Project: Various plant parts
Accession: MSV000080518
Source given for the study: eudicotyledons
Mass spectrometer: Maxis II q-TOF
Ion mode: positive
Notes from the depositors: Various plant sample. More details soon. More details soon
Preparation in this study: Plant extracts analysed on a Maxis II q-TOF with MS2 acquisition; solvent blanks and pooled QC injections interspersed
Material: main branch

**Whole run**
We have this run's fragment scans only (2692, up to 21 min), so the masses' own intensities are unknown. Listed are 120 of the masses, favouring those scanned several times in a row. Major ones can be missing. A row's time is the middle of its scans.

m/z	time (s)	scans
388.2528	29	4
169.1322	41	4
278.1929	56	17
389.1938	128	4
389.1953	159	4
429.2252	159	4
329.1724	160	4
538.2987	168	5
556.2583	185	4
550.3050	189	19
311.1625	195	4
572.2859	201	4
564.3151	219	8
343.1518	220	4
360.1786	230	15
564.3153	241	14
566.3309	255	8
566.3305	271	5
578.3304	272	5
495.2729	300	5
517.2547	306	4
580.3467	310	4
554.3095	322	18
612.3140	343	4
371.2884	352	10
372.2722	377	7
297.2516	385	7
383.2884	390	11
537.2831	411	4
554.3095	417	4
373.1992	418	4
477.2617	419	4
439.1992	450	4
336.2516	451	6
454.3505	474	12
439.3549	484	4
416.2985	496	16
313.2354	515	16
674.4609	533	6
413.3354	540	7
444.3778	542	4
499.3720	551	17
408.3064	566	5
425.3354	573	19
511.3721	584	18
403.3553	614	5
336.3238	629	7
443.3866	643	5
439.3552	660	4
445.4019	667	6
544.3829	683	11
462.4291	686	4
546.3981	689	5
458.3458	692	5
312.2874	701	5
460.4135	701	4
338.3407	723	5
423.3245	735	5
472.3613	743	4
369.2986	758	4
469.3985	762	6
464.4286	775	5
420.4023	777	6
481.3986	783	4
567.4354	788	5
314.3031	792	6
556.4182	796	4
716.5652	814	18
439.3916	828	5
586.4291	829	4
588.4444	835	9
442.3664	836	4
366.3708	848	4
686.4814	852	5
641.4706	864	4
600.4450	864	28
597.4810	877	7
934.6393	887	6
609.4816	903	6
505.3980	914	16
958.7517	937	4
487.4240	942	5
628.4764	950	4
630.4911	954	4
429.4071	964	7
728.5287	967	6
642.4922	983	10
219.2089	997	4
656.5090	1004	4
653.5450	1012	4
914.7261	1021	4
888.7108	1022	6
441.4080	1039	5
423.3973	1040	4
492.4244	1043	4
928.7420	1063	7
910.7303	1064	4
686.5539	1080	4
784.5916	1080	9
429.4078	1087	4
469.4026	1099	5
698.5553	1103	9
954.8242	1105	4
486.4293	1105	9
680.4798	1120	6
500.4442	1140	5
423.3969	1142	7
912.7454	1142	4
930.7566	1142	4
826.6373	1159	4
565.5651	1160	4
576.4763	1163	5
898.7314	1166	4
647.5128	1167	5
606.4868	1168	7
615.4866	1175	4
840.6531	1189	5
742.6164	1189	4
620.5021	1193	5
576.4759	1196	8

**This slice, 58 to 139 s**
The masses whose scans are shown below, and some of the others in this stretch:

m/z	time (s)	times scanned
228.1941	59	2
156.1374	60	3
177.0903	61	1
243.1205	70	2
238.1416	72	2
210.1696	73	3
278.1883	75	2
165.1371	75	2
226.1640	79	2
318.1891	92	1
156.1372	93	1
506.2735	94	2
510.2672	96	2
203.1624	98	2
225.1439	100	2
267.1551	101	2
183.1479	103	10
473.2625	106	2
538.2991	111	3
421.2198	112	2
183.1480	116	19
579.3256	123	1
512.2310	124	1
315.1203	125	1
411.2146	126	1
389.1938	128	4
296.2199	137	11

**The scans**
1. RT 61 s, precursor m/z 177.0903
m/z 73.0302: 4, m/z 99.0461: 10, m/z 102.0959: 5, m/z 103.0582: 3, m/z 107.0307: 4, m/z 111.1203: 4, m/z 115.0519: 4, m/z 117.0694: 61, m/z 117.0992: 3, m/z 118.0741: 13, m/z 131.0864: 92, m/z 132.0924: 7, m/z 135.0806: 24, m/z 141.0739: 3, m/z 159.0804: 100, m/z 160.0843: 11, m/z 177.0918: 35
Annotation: Likely formula C11H12O2 ([M+H]+, ion C11H13O2+). Estimated probability 0.95.

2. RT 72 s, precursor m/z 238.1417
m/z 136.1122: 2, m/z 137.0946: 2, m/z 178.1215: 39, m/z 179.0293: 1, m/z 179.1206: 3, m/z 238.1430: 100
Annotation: Likely formula C13H19NO3 ([M+H]+, ion C13H20NO3+). A better scan would help confirm this. Estimated probability 0.71.

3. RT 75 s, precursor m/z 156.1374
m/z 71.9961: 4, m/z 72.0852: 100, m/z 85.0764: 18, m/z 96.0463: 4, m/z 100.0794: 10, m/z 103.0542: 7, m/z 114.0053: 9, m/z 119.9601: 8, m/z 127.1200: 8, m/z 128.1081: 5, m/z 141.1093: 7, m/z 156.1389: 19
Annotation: Tentative composition C9H18NO+. A better scan would help confirm this. Much of the strong signal is not assigned to this ion.

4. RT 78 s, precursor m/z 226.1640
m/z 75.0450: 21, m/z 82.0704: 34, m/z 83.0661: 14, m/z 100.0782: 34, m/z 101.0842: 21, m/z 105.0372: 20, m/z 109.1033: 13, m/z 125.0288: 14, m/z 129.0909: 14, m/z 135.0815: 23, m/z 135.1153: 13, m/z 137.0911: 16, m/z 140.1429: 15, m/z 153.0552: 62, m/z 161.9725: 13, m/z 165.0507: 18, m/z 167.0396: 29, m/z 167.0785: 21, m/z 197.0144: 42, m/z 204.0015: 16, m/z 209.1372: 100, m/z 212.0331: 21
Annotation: Mass differences fit NH3 to 209.1372. By mass alone: 140.1429 C9H18N+.

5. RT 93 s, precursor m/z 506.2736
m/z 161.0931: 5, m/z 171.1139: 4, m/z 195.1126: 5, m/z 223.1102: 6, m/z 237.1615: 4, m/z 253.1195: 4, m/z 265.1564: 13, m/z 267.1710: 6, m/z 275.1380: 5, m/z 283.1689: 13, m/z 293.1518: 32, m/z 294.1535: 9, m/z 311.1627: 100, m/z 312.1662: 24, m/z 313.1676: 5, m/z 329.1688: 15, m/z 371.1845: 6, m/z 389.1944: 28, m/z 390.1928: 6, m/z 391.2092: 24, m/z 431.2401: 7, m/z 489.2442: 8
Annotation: Likely formula C27H36O8 ([M+NH4]+, ion C27H40NO8+). A better scan would help confirm this. Estimated probability 0.89.
Ranked candidates for C27H36O8 [M+NH4]+: 11% CC=C(C)C(=O)OC12CC(C)C3(O)C(C=C(CO)CC4(O)C(=O)C(C)=CC43)C1C2(C)COC(C)=O; 3% CC=C(C)C(=O)OC1C(C)C2(O)C(C=C(CO)CC3(OC(C)=O)C(=O)C(C)=CC32)C2C(C)(C)C12O; 86% other

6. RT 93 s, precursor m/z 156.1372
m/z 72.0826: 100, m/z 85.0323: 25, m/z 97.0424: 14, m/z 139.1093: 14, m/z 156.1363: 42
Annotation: Ion formula C9H18NO+; adduct and structure open. Possibly formed in the source. Much of the strong signal is not assigned to this ion.

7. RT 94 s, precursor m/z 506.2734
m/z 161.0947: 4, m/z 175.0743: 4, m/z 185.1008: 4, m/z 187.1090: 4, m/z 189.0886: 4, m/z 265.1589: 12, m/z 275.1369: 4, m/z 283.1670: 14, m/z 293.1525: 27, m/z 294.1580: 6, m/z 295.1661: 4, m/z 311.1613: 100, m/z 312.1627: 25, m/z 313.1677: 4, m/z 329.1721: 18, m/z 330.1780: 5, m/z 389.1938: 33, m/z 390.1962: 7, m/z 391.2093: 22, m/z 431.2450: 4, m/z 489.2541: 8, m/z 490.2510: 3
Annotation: Likely formula C27H36O8 ([M+NH4]+, ion C27H40NO8+). Estimated probability 0.92.
Ranked candidates for C27H36O8 [M+NH4]+: 11% CC=C(C)C(=O)OC12CC(C)C3(O)C(C=C(CO)CC4(O)C(=O)C(C)=CC43)C1C2(C)COC(C)=O; 3% CC=C(C)C(=O)OC1C(C)C2(O)C(C=C(CO)CC3(OC(C)=O)C(=O)C(C)=CC32)C2C(C)(C)C12O; 86% other

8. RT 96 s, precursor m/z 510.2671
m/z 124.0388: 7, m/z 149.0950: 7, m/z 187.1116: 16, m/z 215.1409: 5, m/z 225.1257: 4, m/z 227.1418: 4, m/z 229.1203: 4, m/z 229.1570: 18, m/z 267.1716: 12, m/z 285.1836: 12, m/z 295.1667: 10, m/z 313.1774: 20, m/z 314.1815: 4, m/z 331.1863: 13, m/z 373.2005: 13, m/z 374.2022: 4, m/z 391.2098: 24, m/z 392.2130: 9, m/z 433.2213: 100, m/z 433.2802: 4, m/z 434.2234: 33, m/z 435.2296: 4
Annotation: Likely formula C26H36O9 ([M+NH4]+, ion C26H40NO9+). Estimated probability 0.96.

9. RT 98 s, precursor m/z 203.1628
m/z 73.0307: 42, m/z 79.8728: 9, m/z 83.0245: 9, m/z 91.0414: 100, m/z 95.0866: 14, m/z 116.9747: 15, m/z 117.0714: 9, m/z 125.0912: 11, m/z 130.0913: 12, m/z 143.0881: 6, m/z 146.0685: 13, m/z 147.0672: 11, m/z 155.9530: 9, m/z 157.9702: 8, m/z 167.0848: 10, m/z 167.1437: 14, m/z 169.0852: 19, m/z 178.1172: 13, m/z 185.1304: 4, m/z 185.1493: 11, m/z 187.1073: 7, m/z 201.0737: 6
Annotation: No confident match or formula.

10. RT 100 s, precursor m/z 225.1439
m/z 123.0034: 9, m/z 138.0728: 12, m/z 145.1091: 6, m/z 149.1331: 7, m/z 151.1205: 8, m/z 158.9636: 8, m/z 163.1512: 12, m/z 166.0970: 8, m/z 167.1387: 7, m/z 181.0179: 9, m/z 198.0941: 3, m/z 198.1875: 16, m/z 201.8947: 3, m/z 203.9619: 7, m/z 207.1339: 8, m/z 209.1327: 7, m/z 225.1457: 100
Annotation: Mass differences fit H2O to 207.1339. By mass alone: 149.1331 C11H17+.

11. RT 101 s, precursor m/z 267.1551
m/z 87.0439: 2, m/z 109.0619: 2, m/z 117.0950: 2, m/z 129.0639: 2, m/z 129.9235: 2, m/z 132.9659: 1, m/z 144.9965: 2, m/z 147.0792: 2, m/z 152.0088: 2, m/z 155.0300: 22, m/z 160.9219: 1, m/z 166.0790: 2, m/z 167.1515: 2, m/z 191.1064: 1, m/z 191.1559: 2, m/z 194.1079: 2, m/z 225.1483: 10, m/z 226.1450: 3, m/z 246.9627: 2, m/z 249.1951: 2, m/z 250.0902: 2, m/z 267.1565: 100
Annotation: By mass alone: 87.0439 C4H7O2+.

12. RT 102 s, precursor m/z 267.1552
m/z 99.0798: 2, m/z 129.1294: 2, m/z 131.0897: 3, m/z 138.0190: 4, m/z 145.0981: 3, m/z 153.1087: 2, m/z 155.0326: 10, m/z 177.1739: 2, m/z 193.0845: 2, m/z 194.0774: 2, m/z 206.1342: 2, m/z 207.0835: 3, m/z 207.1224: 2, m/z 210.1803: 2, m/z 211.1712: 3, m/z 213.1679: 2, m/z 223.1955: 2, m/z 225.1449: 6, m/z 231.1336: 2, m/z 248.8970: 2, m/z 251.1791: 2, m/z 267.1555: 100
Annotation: Mass differences fit 2 H2O to 231.1336, C2H2O to 225.1449.

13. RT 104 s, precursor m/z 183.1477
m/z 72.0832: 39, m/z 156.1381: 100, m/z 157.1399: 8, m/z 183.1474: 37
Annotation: Likely formula C10H18N2O ([M+H]+, ion C10H19N2O+). Estimated probability 0.99.
Ranked candidates: 8% N-(1-cyano-2-methylpropyl)-3-methylbutanamide, CC(C)CC(=O)NC(C#N)C(C)C as [M+H]+; 4% Valrocemide, CCCC(CCC)C(=O)NCC(N)=O as [M+H-H2O]+; 4% N-(1-cyano-2-methylpropyl)-2,2-dimethylpropanamide, CC(C)C(C#N)NC(=O)C(C)(C)C as [M+H]+; 84% other

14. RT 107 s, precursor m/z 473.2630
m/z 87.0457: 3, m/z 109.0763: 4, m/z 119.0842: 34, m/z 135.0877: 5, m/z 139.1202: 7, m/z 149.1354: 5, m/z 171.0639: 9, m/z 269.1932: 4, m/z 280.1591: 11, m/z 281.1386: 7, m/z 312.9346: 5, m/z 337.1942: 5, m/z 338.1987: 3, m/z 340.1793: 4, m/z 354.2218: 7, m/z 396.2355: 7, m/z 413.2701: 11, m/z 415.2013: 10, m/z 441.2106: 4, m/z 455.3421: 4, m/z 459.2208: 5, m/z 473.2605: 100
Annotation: By mass alone: 109.0763 C6H9N2+, 87.0457 C4H7O2+.

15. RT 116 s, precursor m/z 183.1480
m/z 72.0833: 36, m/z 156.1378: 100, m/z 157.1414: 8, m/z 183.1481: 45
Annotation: Likely formula C10H18N2O ([M+H]+, ion C10H19N2O+). A better scan would help confirm this. Estimated probability 0.92.
Ranked candidates: 7% N-(1-cyano-2-methylpropyl)-3-methylbutanamide, CC(C)CC(=O)NC(C#N)C(C)C as [M+H]+; 4% Valrocemide, CCCC(CCC)C(=O)NCC(N)=O as [M+H-H2O]+; 3% N-(1-cyano-2-methylpropyl)-2,2-dimethylpropanamide, CC(C)C(C#N)NC(=O)C(C)(C)C as [M+H]+; 86% other

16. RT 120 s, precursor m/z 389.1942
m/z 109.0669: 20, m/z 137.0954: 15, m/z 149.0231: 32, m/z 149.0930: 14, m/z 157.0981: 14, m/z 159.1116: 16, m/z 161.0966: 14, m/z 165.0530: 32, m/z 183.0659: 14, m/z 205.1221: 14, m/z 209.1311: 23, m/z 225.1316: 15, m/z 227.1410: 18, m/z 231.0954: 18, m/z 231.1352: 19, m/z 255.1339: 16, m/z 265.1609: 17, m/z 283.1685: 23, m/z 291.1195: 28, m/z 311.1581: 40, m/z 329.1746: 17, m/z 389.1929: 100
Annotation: Tentative composition C22H29O6+. A better scan would help confirm this. Estimated probability 0.57.

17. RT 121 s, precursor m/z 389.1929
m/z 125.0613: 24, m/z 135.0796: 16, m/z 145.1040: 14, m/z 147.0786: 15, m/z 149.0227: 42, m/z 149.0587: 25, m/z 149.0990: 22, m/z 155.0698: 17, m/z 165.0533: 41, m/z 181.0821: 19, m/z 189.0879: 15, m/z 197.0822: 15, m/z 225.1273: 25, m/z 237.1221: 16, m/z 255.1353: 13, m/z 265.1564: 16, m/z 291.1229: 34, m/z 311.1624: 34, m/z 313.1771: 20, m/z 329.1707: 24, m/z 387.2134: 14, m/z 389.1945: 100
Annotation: Mass differences fit C2H4O2 to 329.1707. By mass alone: 125.0613 C7H9O2+.

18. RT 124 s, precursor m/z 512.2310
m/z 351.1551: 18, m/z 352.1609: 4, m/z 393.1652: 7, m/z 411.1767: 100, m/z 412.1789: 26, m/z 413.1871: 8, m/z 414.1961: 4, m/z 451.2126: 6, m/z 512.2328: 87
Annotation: Tentative formulas, best first: C21H38NO13+ 0.20.

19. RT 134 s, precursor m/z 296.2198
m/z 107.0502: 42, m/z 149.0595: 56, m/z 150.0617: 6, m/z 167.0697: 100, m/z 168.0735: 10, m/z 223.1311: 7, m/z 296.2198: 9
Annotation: Tentative composition C17H30NO3+. Estimated probability 0.73.

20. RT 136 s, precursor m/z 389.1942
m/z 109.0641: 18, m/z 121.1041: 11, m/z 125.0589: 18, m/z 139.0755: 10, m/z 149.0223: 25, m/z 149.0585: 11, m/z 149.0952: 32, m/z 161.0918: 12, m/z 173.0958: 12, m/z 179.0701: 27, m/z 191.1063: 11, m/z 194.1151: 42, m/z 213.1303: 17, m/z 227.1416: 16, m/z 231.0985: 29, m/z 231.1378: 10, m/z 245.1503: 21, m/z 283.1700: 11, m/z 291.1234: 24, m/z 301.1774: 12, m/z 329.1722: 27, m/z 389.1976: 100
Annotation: Tentative composition C22H29O6+. A better scan would help confirm this. Estimated probability 0.82.

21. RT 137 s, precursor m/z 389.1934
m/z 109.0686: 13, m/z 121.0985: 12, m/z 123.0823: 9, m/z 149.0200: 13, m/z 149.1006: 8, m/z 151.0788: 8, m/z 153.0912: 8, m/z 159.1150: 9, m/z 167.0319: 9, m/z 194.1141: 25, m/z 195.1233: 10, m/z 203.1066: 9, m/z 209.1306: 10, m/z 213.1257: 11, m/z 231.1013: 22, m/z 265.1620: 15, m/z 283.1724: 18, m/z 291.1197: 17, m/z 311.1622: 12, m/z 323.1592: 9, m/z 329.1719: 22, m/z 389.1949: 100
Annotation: Mass differences fit C2H4O2 to 329.1719, C6H12O6 to 209.1306.

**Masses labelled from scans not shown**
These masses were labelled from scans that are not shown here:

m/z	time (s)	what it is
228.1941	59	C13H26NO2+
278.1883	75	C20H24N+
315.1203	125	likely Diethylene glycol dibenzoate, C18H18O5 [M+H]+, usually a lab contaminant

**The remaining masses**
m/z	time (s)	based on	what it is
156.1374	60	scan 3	tentatively C9H18NO+ (the spectrum may be mixed)
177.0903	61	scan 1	probably C11H12O2 [M+H]+
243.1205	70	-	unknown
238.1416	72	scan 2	probably C13H19NO3 [M+H]+
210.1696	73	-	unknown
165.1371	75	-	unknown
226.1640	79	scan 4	unknown
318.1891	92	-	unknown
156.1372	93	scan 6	probably C9H18NO+ (the spectrum may be mixed)
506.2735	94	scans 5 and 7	probably C27H36O8 [M+NH4]+
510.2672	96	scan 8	probably C26H36O9 [M+NH4]+
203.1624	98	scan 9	unknown
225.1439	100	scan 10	unknown
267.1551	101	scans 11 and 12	unknown
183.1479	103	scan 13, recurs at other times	probably C10H18N2O [M+H]+ (perhaps background, or a peak's tail)
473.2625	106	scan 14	unknown
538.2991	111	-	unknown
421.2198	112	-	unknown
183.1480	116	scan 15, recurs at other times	probably C10H18N2O [M+H]+ (perhaps background, or a peak's tail)
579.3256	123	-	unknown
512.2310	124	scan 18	unknown
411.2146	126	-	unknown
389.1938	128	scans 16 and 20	tentatively C22H29O6+
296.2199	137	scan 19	tentatively C17H30NO3+